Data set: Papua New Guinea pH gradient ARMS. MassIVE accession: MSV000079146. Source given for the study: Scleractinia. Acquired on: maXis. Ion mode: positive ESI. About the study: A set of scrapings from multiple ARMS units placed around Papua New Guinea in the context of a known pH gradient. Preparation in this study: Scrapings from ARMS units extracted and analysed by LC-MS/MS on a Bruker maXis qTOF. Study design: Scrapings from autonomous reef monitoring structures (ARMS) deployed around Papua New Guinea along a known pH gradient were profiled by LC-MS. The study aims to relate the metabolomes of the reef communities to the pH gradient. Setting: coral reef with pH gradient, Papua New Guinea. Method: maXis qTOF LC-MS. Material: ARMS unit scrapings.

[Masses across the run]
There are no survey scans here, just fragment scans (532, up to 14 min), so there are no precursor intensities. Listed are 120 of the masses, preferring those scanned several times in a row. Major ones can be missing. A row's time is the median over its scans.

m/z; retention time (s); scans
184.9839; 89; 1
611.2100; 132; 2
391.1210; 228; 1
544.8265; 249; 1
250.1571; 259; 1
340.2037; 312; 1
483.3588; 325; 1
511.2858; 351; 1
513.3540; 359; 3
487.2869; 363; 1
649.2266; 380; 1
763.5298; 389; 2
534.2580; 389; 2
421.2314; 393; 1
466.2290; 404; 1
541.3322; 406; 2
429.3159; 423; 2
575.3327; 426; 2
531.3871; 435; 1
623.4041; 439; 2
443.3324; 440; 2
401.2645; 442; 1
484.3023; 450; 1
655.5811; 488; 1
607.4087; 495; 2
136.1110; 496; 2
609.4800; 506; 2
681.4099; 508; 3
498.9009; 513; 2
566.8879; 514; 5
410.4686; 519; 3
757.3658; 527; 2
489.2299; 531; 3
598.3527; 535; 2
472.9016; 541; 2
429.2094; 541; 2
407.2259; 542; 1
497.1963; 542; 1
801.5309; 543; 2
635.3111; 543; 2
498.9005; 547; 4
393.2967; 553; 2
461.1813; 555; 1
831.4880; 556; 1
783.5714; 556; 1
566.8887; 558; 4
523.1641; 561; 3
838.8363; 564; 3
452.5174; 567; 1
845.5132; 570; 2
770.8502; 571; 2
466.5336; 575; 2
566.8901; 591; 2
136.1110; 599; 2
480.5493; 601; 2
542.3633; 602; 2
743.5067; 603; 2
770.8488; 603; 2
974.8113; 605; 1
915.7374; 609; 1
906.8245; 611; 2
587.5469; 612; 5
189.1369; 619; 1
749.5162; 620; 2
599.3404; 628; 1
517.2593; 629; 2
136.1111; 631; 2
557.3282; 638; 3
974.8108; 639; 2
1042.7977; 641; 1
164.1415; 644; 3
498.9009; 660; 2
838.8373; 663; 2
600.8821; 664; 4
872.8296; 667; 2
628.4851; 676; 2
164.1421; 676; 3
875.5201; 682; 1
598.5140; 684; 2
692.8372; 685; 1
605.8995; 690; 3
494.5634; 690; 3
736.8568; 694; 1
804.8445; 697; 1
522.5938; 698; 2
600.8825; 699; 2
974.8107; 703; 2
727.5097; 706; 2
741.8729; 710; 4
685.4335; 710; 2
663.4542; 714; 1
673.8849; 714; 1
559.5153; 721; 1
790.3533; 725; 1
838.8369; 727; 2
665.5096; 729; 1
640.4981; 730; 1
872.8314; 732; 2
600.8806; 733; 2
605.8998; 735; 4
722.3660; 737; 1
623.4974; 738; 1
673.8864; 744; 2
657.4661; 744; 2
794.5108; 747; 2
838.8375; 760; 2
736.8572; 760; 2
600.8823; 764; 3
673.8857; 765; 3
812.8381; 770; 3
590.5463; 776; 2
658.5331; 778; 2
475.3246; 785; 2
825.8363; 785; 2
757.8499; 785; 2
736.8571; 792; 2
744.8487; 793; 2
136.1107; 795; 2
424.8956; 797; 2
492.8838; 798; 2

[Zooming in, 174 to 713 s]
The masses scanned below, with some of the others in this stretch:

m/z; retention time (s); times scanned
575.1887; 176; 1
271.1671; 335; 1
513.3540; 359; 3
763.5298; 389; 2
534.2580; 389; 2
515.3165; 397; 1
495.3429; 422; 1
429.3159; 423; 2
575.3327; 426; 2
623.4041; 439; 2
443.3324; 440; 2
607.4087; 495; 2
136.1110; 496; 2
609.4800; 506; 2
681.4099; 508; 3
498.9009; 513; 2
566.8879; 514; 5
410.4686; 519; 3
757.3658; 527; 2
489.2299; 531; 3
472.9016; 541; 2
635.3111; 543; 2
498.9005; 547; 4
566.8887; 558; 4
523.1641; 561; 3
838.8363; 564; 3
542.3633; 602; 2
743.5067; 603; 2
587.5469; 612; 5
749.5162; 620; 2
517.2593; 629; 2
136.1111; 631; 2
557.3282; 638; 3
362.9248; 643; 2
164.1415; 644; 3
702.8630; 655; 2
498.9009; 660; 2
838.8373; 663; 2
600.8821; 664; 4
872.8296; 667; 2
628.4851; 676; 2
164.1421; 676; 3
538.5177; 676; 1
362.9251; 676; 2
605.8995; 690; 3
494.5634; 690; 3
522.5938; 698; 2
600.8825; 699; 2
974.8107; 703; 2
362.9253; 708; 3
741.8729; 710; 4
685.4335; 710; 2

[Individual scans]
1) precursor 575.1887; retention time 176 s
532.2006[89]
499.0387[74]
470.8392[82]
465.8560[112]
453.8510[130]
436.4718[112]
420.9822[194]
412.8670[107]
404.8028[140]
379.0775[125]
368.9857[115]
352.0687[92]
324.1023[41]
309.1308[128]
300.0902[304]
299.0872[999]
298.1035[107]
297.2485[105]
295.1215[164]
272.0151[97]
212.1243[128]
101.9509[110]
Best ion formula, uncertain: C30H32NaO10+.

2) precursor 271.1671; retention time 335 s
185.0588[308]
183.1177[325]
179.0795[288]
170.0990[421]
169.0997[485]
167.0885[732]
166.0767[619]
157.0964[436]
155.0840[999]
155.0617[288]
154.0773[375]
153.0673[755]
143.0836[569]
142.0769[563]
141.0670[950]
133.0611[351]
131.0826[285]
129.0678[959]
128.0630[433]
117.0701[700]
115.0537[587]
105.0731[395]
Ion C18H23O2+, likely [M+H]+ of C18H22O2; structure open. Much of the strong signal is not assigned to this ion.

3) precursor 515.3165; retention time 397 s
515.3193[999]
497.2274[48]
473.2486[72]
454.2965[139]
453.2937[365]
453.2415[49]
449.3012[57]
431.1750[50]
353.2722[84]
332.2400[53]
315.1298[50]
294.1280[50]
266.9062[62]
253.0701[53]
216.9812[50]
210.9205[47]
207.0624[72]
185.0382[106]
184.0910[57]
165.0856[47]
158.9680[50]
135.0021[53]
Best ion formula, uncertain: C25H48NaO9+. Another ion of the same compound would help confirm this.

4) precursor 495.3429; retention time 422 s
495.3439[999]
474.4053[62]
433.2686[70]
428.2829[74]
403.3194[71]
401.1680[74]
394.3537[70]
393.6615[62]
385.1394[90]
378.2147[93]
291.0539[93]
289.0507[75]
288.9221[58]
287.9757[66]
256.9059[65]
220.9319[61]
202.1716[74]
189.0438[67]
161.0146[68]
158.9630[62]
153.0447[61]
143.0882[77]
Best ion formula, uncertain: C30H48NaO4+. Another ion of the same compound would help confirm this.

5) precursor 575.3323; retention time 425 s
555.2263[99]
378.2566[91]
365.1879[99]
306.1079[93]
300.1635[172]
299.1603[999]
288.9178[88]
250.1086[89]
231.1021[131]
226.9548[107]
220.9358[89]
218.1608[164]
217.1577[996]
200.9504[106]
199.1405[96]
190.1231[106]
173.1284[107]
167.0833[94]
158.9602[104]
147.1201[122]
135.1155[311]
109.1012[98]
Best ion formula, uncertain: C34H48NaO6+. A better scan would help confirm this.
Annotated peaks: 231.1021 C14H15O3+; 109.1012 C8H13+

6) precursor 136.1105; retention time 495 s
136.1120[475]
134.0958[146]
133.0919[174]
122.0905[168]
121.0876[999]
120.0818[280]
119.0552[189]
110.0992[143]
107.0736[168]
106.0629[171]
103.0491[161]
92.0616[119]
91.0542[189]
Best ion formula, uncertain: C9H14N+.
Annotated peaks: 136.1120 precursor; 120.0818 C8H10N+ loss of CH4; 106.0629 C7H8N+ loss of C2H6; 91.0542 C7H7+ loss of C2H7N

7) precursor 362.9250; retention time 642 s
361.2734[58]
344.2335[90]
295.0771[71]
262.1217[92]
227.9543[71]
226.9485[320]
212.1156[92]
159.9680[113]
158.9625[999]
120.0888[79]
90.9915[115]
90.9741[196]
Likely salt cluster ion.

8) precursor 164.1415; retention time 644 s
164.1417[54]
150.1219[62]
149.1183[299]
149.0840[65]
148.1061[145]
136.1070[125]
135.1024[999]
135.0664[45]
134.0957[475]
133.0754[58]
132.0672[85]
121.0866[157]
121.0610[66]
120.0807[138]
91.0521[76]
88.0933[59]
Ion C11H18N+, likely [M+H]+ of C11H17N; structure open.
Annotated peaks: 164.1417 precursor; 134.0957 C9H12N+ loss of C2H6; 120.0807 C8H10N+ loss of C3H8; 91.0521 C7H7+ loss of C4H11N

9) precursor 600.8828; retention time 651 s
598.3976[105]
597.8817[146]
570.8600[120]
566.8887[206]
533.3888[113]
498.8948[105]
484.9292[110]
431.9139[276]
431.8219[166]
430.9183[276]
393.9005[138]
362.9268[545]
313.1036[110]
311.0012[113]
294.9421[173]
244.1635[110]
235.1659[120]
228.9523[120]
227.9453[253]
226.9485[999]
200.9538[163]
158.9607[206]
Likely inorganic or metal-containing ion. A better scan would help confirm this.

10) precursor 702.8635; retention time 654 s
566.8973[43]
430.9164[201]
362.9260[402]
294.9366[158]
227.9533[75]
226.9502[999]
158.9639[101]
Likely salt cluster ion.

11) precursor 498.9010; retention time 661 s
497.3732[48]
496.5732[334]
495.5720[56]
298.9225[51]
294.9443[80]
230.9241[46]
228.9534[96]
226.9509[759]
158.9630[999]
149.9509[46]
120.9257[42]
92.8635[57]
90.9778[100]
Likely salt cluster ion.

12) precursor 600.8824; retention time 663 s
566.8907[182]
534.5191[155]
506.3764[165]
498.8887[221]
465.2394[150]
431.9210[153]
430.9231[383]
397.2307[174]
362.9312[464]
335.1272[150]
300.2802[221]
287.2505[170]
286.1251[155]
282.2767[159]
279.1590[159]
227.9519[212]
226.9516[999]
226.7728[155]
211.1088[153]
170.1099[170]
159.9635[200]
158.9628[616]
Likely inorganic or metal-containing ion. A better scan would help confirm this.

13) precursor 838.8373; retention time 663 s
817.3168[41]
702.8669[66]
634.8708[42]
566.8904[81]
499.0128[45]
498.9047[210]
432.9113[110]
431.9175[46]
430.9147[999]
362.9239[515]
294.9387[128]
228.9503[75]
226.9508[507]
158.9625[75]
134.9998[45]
Likely salt cluster ion.

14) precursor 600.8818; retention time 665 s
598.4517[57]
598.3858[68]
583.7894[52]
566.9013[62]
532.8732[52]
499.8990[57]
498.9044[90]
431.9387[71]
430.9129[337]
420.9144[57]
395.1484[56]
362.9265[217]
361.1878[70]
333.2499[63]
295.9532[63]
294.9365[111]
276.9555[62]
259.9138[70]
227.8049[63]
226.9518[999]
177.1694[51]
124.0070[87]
Likely inorganic or metal-containing ion. A better scan would help confirm this.

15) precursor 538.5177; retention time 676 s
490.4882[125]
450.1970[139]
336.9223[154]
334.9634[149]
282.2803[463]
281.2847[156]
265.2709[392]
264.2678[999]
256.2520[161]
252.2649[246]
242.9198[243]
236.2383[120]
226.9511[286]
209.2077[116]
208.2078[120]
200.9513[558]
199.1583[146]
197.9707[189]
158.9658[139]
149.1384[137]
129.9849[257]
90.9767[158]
Probably Cer 34:1;O2, C34H67NO3, as [M+H]+. Much of the strong signal is not assigned to this ion.

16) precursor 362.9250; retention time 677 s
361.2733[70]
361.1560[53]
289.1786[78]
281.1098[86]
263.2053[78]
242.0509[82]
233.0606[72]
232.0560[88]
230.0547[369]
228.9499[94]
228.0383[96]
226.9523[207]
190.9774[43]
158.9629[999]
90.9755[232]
Likely salt cluster ion.

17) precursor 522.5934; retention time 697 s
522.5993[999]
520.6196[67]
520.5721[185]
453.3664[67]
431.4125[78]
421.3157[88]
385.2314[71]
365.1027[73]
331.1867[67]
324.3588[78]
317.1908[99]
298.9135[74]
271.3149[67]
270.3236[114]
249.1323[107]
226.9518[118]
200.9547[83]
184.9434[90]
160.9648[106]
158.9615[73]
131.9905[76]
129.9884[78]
Best ion formula, uncertain: C36H76N+. A better scan would help confirm this.

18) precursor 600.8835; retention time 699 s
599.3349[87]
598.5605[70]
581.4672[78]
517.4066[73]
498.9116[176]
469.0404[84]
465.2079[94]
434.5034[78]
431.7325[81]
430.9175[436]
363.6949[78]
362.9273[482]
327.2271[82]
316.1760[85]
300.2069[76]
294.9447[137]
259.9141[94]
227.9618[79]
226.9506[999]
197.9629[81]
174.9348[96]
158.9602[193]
Likely inorganic or metal-containing ion. A better scan would help confirm this.

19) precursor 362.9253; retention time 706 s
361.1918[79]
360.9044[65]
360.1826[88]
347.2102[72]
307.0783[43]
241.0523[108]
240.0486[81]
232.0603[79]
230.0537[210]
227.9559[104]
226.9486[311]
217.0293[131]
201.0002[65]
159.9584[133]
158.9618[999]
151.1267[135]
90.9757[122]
Likely salt cluster ion.

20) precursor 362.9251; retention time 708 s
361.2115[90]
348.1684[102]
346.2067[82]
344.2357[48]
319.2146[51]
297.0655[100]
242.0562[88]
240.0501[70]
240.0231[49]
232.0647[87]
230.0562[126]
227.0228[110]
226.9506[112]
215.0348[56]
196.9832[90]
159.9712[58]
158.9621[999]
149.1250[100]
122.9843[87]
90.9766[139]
Likely salt cluster ion. A better scan would help confirm this.

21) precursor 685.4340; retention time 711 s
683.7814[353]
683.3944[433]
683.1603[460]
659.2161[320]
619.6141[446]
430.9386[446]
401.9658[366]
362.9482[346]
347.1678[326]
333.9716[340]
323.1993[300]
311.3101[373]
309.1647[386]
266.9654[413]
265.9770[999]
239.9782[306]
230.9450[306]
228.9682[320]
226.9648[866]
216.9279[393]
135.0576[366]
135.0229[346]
The ion is C42H63NaO4P+. Another ion of the same compound would help confirm this.

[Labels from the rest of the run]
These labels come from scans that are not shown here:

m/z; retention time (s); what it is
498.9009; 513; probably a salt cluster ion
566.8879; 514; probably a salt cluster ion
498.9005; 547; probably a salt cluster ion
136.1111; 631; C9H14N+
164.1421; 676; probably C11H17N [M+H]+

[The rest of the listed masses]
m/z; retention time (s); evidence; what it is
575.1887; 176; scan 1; tentatively C30H32NaO10+
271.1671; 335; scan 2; probably C18H22O2 [M+H]+ (the spectrum may be mixed)
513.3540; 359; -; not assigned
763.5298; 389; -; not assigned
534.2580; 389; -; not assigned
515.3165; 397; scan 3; tentatively C25H48NaO9+
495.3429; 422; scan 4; tentatively C30H48NaO4+
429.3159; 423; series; probably a PEG-type polymer or detergent, one of a series with steps of C2H4O
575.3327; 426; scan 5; tentatively C34H48NaO6+
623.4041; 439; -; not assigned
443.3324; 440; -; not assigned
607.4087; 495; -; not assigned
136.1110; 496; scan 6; tentatively C9H14N+
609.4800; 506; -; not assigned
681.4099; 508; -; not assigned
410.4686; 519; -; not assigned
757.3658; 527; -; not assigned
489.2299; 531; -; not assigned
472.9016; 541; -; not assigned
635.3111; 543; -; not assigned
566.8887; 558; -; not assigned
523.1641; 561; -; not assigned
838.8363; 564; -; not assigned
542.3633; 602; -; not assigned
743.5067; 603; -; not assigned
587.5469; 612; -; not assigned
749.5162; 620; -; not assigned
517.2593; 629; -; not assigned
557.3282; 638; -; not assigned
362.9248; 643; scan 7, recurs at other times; probably a salt cluster ion (perhaps background, or a peak's tail)
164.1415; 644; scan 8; probably C11H17N [M+H]+
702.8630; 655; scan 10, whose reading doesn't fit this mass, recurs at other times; not assigned (perhaps background, or a peak's tail)
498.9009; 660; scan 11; probably a salt cluster ion
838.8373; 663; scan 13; probably a salt cluster ion
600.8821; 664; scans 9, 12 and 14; probably an inorganic or metal-containing ion
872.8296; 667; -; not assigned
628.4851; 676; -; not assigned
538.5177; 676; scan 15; likely Cer 34:1;O2, C34H67NO3 [M+H]+ (the spectrum may be mixed)
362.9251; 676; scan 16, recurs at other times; probably a salt cluster ion (perhaps background, or a peak's tail)
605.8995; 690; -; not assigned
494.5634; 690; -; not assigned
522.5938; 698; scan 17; tentatively C36H76N+
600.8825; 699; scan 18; probably an inorganic or metal-containing ion
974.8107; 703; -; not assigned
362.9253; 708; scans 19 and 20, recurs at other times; probably a salt cluster ion (perhaps background, or a peak's tail)
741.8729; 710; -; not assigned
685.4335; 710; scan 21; probably C42H63NaO4P+